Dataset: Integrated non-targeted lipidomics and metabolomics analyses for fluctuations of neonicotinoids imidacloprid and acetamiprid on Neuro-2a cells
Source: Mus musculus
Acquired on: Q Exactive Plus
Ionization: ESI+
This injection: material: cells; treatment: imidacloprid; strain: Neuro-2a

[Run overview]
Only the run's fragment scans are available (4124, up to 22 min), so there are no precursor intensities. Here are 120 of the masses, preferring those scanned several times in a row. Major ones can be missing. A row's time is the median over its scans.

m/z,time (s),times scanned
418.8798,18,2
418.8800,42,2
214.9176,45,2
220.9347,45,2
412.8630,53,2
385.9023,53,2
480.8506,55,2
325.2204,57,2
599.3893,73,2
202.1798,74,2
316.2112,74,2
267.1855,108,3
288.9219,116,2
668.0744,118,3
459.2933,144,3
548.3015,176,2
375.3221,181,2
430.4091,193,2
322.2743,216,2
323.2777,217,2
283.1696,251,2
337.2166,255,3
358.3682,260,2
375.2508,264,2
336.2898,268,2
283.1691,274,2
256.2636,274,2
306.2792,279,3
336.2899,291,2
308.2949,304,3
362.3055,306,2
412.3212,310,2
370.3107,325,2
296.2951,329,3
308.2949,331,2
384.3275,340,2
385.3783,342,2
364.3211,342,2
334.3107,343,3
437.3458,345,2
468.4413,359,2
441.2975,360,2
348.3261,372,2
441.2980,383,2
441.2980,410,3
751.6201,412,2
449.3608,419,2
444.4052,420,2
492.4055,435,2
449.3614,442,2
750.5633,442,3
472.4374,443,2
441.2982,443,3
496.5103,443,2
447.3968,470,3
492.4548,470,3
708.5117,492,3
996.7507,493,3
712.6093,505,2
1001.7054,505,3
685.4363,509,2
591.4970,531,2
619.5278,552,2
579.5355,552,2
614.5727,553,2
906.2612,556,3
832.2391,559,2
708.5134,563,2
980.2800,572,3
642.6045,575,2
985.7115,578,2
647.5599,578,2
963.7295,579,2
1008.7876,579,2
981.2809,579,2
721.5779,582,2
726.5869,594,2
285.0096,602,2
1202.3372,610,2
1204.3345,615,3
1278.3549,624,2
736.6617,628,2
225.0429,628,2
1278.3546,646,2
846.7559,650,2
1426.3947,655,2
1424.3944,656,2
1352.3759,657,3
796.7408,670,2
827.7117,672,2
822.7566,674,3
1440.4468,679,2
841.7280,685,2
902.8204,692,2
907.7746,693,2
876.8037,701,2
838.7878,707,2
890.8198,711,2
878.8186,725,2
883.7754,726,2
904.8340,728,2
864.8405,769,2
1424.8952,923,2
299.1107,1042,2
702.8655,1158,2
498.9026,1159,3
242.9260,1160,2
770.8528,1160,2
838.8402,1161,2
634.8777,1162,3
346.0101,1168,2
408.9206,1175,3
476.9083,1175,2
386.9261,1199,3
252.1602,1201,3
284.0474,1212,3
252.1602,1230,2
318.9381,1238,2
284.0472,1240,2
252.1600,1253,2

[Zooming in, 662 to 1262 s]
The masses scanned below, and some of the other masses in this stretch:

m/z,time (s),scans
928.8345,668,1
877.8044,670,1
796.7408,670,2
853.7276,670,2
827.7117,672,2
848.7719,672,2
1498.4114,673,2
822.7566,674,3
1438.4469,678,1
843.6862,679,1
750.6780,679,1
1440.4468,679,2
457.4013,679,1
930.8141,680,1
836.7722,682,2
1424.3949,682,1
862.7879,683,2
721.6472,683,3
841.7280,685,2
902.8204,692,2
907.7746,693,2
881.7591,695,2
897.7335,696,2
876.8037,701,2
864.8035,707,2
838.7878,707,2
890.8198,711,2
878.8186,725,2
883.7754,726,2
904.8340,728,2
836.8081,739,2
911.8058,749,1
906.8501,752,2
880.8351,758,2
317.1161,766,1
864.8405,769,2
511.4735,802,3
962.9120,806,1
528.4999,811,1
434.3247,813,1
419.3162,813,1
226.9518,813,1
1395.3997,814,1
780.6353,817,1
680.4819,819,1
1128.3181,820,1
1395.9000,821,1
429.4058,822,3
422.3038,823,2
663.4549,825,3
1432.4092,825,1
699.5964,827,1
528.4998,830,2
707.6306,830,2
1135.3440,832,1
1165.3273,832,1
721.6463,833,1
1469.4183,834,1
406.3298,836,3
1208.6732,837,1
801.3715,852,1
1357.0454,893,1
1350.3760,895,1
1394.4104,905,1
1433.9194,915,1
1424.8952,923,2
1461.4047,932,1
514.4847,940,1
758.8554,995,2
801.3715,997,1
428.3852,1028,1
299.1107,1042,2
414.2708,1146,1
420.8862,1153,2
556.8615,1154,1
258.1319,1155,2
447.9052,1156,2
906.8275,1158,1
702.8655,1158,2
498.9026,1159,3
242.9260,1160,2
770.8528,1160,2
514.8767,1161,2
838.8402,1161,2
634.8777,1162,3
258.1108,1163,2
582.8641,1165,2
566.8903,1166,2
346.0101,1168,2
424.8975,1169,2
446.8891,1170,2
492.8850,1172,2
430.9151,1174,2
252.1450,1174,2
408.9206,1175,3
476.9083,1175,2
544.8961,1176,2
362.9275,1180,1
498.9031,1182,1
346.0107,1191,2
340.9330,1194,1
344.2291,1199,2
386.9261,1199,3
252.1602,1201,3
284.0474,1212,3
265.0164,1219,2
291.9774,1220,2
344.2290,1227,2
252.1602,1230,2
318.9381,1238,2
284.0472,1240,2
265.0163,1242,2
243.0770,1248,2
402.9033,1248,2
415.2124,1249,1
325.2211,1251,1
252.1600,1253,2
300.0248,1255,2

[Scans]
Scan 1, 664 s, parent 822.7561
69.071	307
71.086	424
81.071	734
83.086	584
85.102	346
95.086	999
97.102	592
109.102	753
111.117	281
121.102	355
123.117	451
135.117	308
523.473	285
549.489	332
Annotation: Level 3: TG 48:1 | C51H96O6 | [M+NH4]+.
Peak assignments: m/z 549.489 C35H65O4+; m/z 523.473 C33H63O4+; m/z 135.117 C10H15+; m/z 121.102 C9H13+; m/z 111.117 C8H15+; m/z 109.102 C8H13+; m/z 97.102 C7H13+; m/z 95.086 C7H11+; m/z 85.102 C6H13+; m/z 83.086 C6H11+; m/z 81.071 C6H9+; m/z 71.086 C5H11+; m/z 69.071 C5H9+

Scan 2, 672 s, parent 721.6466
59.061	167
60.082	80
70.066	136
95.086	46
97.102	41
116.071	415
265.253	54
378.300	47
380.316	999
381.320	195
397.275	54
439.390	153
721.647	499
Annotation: Formula candidates: C44H85N2O5+, score 0.78. Assuming C44H85N2O5+: fragments: 439.390 C26H51N2O3+, 380.316 C23H42NO3+, 378.300 C23H40NO3+, 265.253 C18H33O+, 116.071 C5H10NO2+, 97.102 C7H13+, 95.086 C7H11+, 70.066 C4H8N+, 60.082 C3H10N+, 59.061 C2H7N2+. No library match.

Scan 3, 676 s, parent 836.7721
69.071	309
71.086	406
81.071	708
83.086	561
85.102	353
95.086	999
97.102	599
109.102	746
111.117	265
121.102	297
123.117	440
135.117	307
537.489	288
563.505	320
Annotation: [M+NH4]+ of TG 49:1, C52H98O6 (rule-based lipid annotation).
Peak assignments: m/z 563.505 C36H67O4+; m/z 537.489 C34H65O4+; m/z 135.117 C10H15+; m/z 121.102 C9H13+; m/z 111.117 C8H15+; m/z 109.102 C8H13+; m/z 97.102 C7H13+; m/z 95.086 C7H11+; m/z 85.102 C6H13+; m/z 83.086 C6H11+; m/z 81.071 C6H9+; m/z 71.086 C5H11+; m/z 69.071 C5H9+

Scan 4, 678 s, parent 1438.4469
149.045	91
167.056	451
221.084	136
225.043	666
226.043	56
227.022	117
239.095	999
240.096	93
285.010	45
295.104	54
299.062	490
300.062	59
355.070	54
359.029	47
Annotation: Reads as siloxane background ion. Confidence 0.95.

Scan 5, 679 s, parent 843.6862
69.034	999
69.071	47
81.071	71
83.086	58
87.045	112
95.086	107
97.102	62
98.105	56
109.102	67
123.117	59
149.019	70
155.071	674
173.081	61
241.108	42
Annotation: This mass peaks at the same time as that of scan 1, and together they fit one molecule, C51H96O6, as [M+NH4]+ there and [M+K]+ here. The ion is then C51H96KO6+.
Peak assignments: m/z 241.108 C12H17O5+; m/z 173.081 C8H13O4+; m/z 155.071 C8H11O3+; m/z 109.102 C8H13+; m/z 97.102 C7H13+; m/z 95.086 C7H11+; m/z 87.045 C4H7O2+; m/z 83.086 C6H11+; m/z 81.071 C6H9+; m/z 69.071 C5H9+; m/z 69.034 C4H5O+

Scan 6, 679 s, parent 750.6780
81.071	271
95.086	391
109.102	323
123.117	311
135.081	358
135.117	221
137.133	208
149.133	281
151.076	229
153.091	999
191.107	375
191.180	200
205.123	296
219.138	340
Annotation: Formula candidates: C50H88NO3+, score 0.82. Assuming C50H88NO3+: assigned product ions: 219.138 C14H19O2+, 205.123 C13H17O2+, 191.180 C14H23+, 191.107 C12H15O2+, 153.091 C9H13O2+, 151.076 C9H11O2+, 149.133 C11H17+, 137.133 C10H17+, 135.117 C10H15+, 135.081 C9H11O+, 109.102 C8H13+, 95.086 C7H11+, 81.071 C6H9+. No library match.

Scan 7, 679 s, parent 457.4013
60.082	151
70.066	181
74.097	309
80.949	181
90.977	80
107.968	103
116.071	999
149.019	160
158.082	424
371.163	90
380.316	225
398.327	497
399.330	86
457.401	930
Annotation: Fragments with one fitting formula: 116.071 C5H10NO2+, 74.097 C4H12N+, 70.066 C4H8N+, 60.082 C3H10N+. Often a marker: 70.066 (proline immonium); isomers are possible. Formula candidates: C26H53N2O4+, score 0.36. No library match.

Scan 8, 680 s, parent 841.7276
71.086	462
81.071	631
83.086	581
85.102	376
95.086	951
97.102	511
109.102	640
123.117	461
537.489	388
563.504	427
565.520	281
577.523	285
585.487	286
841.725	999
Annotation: Comes out with scan 3, and the two masses fit one molecule, C52H98O6, as [M+NH4]+ there and [M+Na]+ here. The ion is then C52H98NaO6+.
Peak assignments: m/z 841.725 C52H98NaO6+ precursor; m/z 585.487 C36H66NaO4+; m/z 577.523 C37H69O4+; m/z 109.102 C8H13+; m/z 97.102 C7H13+; m/z 95.086 C7H11+; m/z 85.102 C6H13+; m/z 83.086 C6H11+; m/z 81.071 C6H9+; m/z 71.086 C5H11+

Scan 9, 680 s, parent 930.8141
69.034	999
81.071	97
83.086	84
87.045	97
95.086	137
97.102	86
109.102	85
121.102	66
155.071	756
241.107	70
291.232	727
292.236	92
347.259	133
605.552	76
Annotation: Fragments with one fitting formula: 121.102 C9H13+, 109.102 C8H13+, 97.102 C7H13+, 95.086 C7H11+, 87.045 C4H7O2+, 83.086 C6H11+, 81.071 C6H9+, 69.034 C4H5O+. Formula: undetermined. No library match.

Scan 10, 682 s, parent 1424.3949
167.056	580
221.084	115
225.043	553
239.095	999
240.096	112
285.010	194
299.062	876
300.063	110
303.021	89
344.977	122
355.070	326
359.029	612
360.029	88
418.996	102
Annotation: Reads as siloxane background ion. Confidence 0.95.

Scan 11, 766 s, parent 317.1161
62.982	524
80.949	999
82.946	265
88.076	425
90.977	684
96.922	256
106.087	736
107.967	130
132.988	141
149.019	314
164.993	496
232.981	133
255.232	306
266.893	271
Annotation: Fragments with one fitting formula: 106.087 C4H12NO2+, 88.076 C4H10NO+. Formula: undetermined. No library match.

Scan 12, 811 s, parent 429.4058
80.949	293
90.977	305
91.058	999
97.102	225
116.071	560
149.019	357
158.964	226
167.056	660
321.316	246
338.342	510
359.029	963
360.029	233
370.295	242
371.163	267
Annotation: Fragments with one fitting formula: 116.071 C5H10NO2+, 97.102 C7H13+. Formula: undetermined. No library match.

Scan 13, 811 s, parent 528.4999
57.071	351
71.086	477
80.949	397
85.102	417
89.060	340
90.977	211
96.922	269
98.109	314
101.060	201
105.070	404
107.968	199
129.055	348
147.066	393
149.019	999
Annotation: Composition C32H66NO4+; not identified further. This ion alone may not settle the call. Confidence 0.93.
Peak assignments: m/z 147.066 C6H11O4+; m/z 129.055 C6H9O3+; m/z 105.070 C8H9+; m/z 101.060 C5H9O2+; m/z 85.102 C6H13+; m/z 71.086 C5H11+; m/z 57.071 C4H9+

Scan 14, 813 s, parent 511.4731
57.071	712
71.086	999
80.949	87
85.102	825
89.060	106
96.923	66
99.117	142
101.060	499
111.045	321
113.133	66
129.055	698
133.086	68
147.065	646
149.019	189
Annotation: Composition C32H63O4+; not identified further. Confidence 0.96. Likely class: Fatty Acyls. This scan alone may not settle the call.
Peak assignments: m/z 147.065 C6H11O4+; m/z 129.055 C6H9O3+; m/z 113.133 C8H17+; m/z 111.045 C6H7O2+; m/z 101.060 C5H9O2+; m/z 99.117 C7H15+; m/z 85.102 C6H13+; m/z 71.086 C5H11+; m/z 57.071 C4H9+

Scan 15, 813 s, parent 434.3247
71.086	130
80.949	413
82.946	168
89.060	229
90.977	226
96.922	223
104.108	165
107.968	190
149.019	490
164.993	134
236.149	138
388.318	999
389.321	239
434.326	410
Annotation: Fragments with one fitting formula: 104.108 C5H14NO+, 89.060 C4H9O2+, 71.086 C5H11+. Often a marker: 104.108 (choline), 89.060 (polyethylene glycol unit); isomers are possible. Formula: undetermined. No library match.

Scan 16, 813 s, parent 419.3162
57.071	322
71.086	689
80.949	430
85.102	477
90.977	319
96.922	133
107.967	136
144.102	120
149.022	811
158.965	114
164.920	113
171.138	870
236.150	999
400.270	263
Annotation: Best ion formula, uncertain: C26H43O4+. The call may need more than this one scan.

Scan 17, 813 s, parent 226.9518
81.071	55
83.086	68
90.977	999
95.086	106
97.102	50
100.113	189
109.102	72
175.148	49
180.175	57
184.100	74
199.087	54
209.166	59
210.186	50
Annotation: Reads as salt cluster ion. Confidence 0.97.

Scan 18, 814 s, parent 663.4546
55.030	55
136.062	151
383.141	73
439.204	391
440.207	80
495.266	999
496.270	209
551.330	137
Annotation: Likely Tris(2,4-di-tert-butylphenyl)phosphate, CC(C)(C)c1ccc(OP(=O)(Oc2ccc(C(C)(C)C)cc2C(C)(C)C)Oc2ccc(C(C)(C)C)cc2C(C)(C)C)c(C(C)(C)C)c1 (C42H63O4P, [M+H]+). Confidence 0.81. Likely class: Organic phosphoric acids and derivatives.
Structure candidates for C42H63O4P [M+H]+, most likely first: Tris(2,4-di-tert-butylphenyl)phosphate, CC(C)(C)c1ccc(OP(=O)(Oc2ccc(C(C)(C)C)cc2C(C)(C)C)Oc2ccc(C(C)(C)C)cc2C(C)(C)C)c(C(C)(C)C)c1: 0.81; something else: 0.19
Peak assignments: m/z 551.330 C34H48O4P+; m/z 495.266 C30H40O4P+; m/z 439.204 C26H32O4P+; m/z 383.141 C22H24O4P+

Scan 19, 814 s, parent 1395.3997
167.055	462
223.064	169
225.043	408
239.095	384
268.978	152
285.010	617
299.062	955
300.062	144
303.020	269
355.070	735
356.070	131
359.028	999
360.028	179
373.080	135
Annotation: Reads as siloxane background ion. Confidence 0.95.

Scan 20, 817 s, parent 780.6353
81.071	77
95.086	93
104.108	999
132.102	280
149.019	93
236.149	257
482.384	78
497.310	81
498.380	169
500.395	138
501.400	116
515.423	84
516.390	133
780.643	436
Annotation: C46H86NO8+; most likely C46H85NO8 as [M+H]+. No structure assigned. Confidence 0.73.
Peak assignments: m/z 780.643 C46H86NO8+ precursor; m/z 516.390 C28H54NO7+; m/z 500.395 C28H54NO6+; m/z 498.380 C28H52NO6+; m/z 482.384 C28H52NO5+; m/z 236.149 C10H22NO5+; m/z 132.102 C6H14NO2+; m/z 104.108 C5H14NO+; m/z 95.086 C7H11+; m/z 81.071 C6H9+

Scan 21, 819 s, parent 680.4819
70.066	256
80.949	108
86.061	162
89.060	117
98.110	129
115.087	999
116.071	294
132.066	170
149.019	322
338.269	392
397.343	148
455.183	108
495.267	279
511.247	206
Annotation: Fragments with one fitting formula: 132.066 C5H10NO3+, 116.071 C5H10NO2+, 115.087 C5H11N2O+, 89.060 C4H9O2+, 86.061 C4H8NO+, 70.066 C4H8N+. Often a marker: 70.066 (proline immonium); isomers are possible. Formula: undetermined. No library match.

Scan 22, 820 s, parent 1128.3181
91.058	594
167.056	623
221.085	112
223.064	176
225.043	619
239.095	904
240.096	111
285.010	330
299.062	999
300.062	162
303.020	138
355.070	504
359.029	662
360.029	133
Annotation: Reads as siloxane background ion. Confidence 0.95.

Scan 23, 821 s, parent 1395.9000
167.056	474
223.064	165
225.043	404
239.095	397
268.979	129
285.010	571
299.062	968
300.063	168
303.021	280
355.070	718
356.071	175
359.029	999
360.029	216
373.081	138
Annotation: Reads as siloxane background ion. Confidence 0.95.

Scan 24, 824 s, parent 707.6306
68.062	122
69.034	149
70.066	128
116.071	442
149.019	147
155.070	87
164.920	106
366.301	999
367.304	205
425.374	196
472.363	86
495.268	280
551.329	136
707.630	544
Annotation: Formula candidates: C43H83N2O5+, score 0.71. Assuming C43H83N2O5+: assigned product ions: 425.374 C25H49N2O3+, 366.301 C22H40NO3+, 155.070 C8H11O3+, 116.071 C5H10NO2+, 70.066 C4H8N+, 69.034 C4H5O+. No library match.

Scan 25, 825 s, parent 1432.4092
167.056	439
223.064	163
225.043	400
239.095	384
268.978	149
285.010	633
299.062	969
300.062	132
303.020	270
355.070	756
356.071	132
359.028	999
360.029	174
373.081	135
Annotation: Reads as siloxane background ion. Confidence 0.95.

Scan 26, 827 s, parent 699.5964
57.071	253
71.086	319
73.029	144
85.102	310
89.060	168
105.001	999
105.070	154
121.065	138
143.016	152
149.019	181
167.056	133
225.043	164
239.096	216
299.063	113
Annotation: Best ion formula, uncertain: C42H83O5S+. This scan alone may not settle the call. Confidence 0.71.
Structure candidates for C42H82O5S [M+H]+, most likely first: octadecyl 3-(3-octadecoxy-3-oxopropyl)sulfinylpropanoate, CCCCCCCCCCCCCCCCCCOC(=O)CCS(=O)CCC(=O)OCCCCCCCCCCCCCCCCCC: 0.17; something else: 0.83
Peak assignments: m/z 239.096 C9H19O5S+; m/z 143.016 C6H7O2S+; m/z 121.065 C8H9O+; m/z 105.070 C8H9+; m/z 105.001 C3H5O2S+; m/z 85.102 C6H13+; m/z 73.029 C3H5O2+; m/z 71.086 C5H11+; m/z 57.071 C4H9+

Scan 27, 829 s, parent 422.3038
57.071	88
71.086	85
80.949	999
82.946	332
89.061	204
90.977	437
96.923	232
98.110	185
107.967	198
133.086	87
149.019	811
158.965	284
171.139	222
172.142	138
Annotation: Fragments with one fitting formula: 89.061 C4H9O2+, 71.086 C5H11+, 57.071 C4H9+. Often a marker: 89.061 (polyethylene glycol unit); isomers are possible. Formula: undetermined. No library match.

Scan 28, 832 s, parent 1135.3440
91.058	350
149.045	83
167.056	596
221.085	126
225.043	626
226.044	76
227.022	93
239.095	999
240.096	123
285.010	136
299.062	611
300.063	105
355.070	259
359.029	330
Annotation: Reads as siloxane background ion. Confidence 0.95.

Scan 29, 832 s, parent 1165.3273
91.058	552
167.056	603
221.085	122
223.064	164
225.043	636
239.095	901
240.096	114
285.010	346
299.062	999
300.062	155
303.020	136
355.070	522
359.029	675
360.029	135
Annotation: Reads as siloxane background ion. Confidence 0.95.

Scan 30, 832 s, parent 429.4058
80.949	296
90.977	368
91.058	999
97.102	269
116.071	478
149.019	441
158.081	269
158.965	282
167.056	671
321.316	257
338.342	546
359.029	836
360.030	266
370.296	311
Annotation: Precursor loses C3H9NO2 to 338.342. Fragments with one fitting formula: 116.071 C5H10NO2+, 97.102 C7H13+. Formula: undetermined. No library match.

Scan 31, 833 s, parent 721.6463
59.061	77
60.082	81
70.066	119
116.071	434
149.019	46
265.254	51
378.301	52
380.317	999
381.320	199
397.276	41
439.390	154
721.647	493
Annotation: Formula candidates: C44H85N2O5+, score 0.75. Assuming C44H85N2O5+: assigned product ions: 439.390 C26H51N2O3+, 380.317 C23H42NO3+, 378.301 C23H40NO3+, 265.254 C18H33O+, 116.071 C5H10NO2+, 70.066 C4H8N+, 60.082 C3H10N+, 59.061 C2H7N2+. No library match.

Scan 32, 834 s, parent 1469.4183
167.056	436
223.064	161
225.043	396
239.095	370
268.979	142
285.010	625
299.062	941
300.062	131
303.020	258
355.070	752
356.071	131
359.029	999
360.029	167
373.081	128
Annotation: Reads as siloxane background ion. Confidence 0.95.

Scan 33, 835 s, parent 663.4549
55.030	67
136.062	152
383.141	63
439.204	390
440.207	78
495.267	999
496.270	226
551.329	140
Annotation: Likely Tris(2,4-di-tert-butylphenyl)phosphate, CC(C)(C)c1ccc(OP(=O)(Oc2ccc(C(C)(C)C)cc2C(C)(C)C)Oc2ccc(C(C)(C)C)cc2C(C)(C)C)c(C(C)(C)C)c1 (C42H63O4P, [M+H]+). Confidence 0.81. Likely class: Organic phosphoric acids and derivatives.
Structure candidates for C42H63O4P [M+H]+, most likely first: Tris(2,4-di-tert-butylphenyl)phosphate, CC(C)(C)c1ccc(OP(=O)(Oc2ccc(C(C)(C)C)cc2C(C)(C)C)Oc2ccc(C(C)(C)C)cc2C(C)(C)C)c(C(C)(C)C)c1: 0.81; something else: 0.19
Peak assignments: m/z 551.329 C34H48O4P+; m/z 495.267 C30H40O4P+; m/z 439.204 C26H32O4P+; m/z 383.141 C22H24O4P+

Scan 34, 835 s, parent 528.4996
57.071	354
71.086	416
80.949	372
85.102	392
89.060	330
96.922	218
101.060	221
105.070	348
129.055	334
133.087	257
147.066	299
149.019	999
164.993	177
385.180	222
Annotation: Composition C32H66NO4+; not identified further. This ion alone may not settle the call. Confidence 0.92.
Peak assignments: m/z 147.066 C6H11O4+; m/z 129.055 C6H9O3+; m/z 105.070 C8H9+; m/z 101.060 C5H9O2+; m/z 85.102 C6H13+; m/z 71.086 C5H11+; m/z 57.071 C4H9+

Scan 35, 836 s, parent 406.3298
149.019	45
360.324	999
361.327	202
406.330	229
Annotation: Best ion formula, uncertain: C23H45NNaO3+. This scan alone may not settle the call. Confidence 0.77.
Structure candidates for C23H45NO3 [M+Na]+, most likely first: Serinolamide A, CCCCCCCCCCCCCC=CCCC(=O)N(C)C(CO)COC: 0.19; 11-(dodecanoylamino)undecanoic acid, CCCCCCCCCCCC(=O)NCCCCCCCCCCC(=O)O: 0.03; something else: 0.78
Peak assignments: m/z 406.330 C23H45NNaO3+ precursor; m/z 360.324 C22H43NNaO+ (loss of CH2O2)

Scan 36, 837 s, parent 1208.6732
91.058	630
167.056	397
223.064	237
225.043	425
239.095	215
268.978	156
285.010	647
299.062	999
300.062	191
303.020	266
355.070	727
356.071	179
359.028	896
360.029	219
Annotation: Reads as siloxane background ion. Confidence 0.95.

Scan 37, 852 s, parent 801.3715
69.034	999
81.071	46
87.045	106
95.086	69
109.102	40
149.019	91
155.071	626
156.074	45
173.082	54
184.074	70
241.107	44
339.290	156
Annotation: Fragments with one fitting formula: 95.086 C7H11+, 87.045 C4H7O2+, 69.034 C4H5O+. Formula: undetermined. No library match.

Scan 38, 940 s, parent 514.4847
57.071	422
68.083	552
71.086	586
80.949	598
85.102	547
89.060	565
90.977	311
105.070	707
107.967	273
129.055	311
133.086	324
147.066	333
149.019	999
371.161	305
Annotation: Fragments with one fitting formula: 129.055 C6H9O3+, 105.070 C8H9+, 89.060 C4H9O2+, 85.102 C6H13+, 71.086 C5H11+, 57.071 C4H9+. Often a marker: 89.060 (polyethylene glycol unit); isomers are possible. Formula: undetermined. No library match.

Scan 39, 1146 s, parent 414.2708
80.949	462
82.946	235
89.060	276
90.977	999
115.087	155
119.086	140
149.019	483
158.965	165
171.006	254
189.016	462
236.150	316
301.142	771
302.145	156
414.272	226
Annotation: Fragments with one fitting formula: 119.086 C9H11+, 115.087 C5H11N2O+, 89.060 C4H9O2+. Often a marker: 89.060 (polyethylene glycol unit); isomers are possible. Formula: undetermined. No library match.

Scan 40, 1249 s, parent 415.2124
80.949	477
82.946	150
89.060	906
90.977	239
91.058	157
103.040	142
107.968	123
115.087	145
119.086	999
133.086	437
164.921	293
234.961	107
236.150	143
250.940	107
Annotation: Best ion formula, uncertain: C24H31O6+. Confidence 0.66.
Structure candidates, most likely first: Schizandrin, COc1cc2c(c(OC)c1OC)-c1c(cc(OC)c(OC)c1OC)CC(C)(O)C(C)C2 as [M+H-H2O]+: 0.28; Dimethyldibenzylidene sorbitol, Cc1ccc(C2OC3COC(c4ccc(C)c(C)c4)OC3C(C(O)CO)O2)cc1C as [M+H]+: 0.10; CCc1ccc(C2OC3COC(c4ccc(CC)cc4)OC3C(C(O)CO)O2)cc1 as [M+H]+: 0.05; something else: 0.57
Peak assignments: m/z 119.086 C9H11+; m/z 103.040 C4H7O3+

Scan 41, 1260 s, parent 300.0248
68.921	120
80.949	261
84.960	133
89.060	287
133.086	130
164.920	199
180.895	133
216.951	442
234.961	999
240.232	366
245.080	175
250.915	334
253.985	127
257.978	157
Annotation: Reads as inorganic or metal-containing ion. This scan alone may not settle the call. Confidence 0.78.

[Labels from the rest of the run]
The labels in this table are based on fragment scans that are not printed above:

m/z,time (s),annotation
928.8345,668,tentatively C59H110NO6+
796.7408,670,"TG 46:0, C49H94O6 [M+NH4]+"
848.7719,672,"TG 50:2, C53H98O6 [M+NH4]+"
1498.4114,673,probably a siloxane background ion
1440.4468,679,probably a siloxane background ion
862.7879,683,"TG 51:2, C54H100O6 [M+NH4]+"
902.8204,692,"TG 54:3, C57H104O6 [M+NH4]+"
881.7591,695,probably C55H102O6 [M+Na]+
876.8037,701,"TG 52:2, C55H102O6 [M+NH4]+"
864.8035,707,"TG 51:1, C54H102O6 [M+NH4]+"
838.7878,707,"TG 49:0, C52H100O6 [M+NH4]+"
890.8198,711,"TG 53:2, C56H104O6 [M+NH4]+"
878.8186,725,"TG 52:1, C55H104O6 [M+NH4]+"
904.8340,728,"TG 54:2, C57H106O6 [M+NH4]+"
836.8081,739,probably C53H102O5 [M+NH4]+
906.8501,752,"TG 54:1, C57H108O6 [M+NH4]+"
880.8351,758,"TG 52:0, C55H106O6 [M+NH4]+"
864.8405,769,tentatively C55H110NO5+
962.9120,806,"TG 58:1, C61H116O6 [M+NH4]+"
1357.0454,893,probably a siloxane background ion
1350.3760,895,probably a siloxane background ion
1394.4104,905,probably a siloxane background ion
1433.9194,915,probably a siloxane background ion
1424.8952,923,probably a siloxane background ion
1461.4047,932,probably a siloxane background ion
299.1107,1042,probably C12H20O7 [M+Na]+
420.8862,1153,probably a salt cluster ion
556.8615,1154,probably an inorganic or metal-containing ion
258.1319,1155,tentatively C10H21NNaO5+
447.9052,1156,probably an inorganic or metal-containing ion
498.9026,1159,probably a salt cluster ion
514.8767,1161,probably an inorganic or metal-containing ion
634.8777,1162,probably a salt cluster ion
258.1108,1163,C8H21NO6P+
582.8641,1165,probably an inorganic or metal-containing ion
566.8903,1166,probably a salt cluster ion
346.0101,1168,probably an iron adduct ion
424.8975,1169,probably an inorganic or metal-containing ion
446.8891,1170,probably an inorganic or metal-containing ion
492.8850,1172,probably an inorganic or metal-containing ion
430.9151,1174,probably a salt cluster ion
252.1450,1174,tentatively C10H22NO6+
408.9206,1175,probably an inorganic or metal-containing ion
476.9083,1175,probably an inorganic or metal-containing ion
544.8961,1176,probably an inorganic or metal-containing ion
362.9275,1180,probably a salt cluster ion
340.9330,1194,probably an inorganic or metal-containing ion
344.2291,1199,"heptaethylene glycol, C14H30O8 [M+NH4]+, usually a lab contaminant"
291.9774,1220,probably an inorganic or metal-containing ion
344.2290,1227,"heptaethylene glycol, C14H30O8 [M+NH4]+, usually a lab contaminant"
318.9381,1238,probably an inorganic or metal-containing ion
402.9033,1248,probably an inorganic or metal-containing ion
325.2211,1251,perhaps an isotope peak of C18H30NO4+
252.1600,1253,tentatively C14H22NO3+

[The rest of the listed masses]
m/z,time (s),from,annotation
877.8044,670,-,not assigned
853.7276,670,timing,probably [M+Na]+ of the molecule that gives 848.7719 (TG 50:2)
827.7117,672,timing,probably [M+Na]+ of the molecule that gives 822.7566 (TG 48:1)
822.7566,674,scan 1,"TG 48:1, C51H96O6 [M+NH4]+"
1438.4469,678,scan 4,probably a siloxane background ion
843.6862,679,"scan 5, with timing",probably [M+K]+ of the molecule that gives 822.7566 (TG 48:1)
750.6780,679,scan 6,not assigned
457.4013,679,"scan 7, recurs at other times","not assigned (perhaps background, or a peak's tail)"
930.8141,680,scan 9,not assigned
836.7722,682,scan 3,"TG 49:1, C52H98O6 [M+NH4]+"
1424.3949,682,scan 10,probably a siloxane background ion
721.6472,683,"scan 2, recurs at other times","not assigned (perhaps background, or a peak's tail)"
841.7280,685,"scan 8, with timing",probably [M+Na]+ of the molecule that gives 836.7722 (TG 49:1)
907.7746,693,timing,probably [M+Na]+ of the molecule that gives 902.8204 (TG 54:3)
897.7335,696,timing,probably [M+K]+ of the molecule that gives 881.7591 (C55H102O6)
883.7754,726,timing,probably [M+Na]+ of the molecule that gives 878.8186 (TG 52:1)
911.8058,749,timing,probably [M+Na]+ of the molecule that gives 906.8501 (TG 54:1)
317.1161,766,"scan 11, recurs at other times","not assigned (perhaps background, or a peak's tail)"
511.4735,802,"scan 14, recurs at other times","probably C32H63O4+ (perhaps background, or a peak's tail)"
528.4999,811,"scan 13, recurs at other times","probably C32H66NO4+ (perhaps background, or a peak's tail)"
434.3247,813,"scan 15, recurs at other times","not assigned (perhaps background, or a peak's tail)"
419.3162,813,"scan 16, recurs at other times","tentatively C26H43O4+ (perhaps background, or a peak's tail)"
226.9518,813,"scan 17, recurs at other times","probably a salt cluster ion (perhaps background, or a peak's tail)"
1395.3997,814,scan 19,probably a siloxane background ion
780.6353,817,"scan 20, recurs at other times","probably C46H85NO8 [M+H]+ (perhaps background, or a peak's tail)"
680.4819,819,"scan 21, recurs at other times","not assigned (perhaps background, or a peak's tail)"
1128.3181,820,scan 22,probably a siloxane background ion
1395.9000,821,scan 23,probably a siloxane background ion
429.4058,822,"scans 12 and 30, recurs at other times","not assigned (perhaps background, or a peak's tail)"
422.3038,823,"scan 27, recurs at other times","not assigned (perhaps background, or a peak's tail)"
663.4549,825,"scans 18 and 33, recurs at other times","likely Tris(2,4-di-tert-butylphenyl)phosphate, C42H63O4P [M+H]+, usually a lab contaminant (perhaps background, or a peak's tail)"
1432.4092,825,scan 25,probably a siloxane background ion
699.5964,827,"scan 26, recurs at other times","tentatively C42H83O5S+ (perhaps background, or a peak's tail)"
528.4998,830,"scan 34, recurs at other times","probably C32H66NO4+ (perhaps background, or a peak's tail)"
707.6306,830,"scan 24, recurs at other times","not assigned (perhaps background, or a peak's tail)"
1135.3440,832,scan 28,probably a siloxane background ion
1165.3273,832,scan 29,probably a siloxane background ion
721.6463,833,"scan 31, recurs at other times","not assigned (perhaps background, or a peak's tail)"
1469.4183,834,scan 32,probably a siloxane background ion
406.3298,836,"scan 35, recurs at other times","tentatively C23H45NNaO3+ (perhaps background, or a peak's tail)"
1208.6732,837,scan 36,probably a siloxane background ion
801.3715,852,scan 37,not assigned
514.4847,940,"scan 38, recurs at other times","not assigned (perhaps background, or a peak's tail)"
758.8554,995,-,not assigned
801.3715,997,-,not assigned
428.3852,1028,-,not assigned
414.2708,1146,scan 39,not assigned
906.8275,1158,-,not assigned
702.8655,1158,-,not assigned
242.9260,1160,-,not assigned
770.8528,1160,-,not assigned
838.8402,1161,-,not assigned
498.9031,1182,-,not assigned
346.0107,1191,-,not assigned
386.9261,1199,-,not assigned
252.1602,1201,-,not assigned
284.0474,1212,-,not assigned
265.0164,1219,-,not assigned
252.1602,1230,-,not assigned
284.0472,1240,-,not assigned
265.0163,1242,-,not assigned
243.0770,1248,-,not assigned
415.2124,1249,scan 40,tentatively C24H31O6+
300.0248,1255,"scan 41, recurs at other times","probably an inorganic or metal-containing ion (perhaps background, or a peak's tail)"

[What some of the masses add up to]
- At 672 s, 2 masses probably come from one molecule, TG 50:2 (C53H98O6): 848.7719 [M+NH4]+ and 853.7276 [M+Na]+.
- At 674 s, 3 masses probably come from one molecule, TG 48:1 (C51H96O6): 822.7566 [M+NH4]+, 827.7117 [M+Na]+ and 843.6862 [M+K]+.
- At 682 s, 2 masses probably come from one molecule, TG 49:1 (C52H98O6): 836.7722 [M+NH4]+ and 841.7280 [M+Na]+.
- At 692 s, 2 masses probably come from one molecule, TG 54:3 (C57H104O6): 902.8204 [M+NH4]+ and 907.7746 [M+Na]+.
- At 695 s, 2 masses probably come from one molecule, C55H102O6: 881.7591 [M+Na]+ and 897.7335 [M+K]+.
- At 725 s, 2 masses probably come from one molecule, TG 52:1 (C55H104O6): 878.8186 [M+NH4]+ and 883.7754 [M+Na]+.
- At 752 s, 2 masses probably come from one molecule, TG 54:1 (C57H108O6): 906.8501 [M+NH4]+ and 911.8058 [M+Na]+.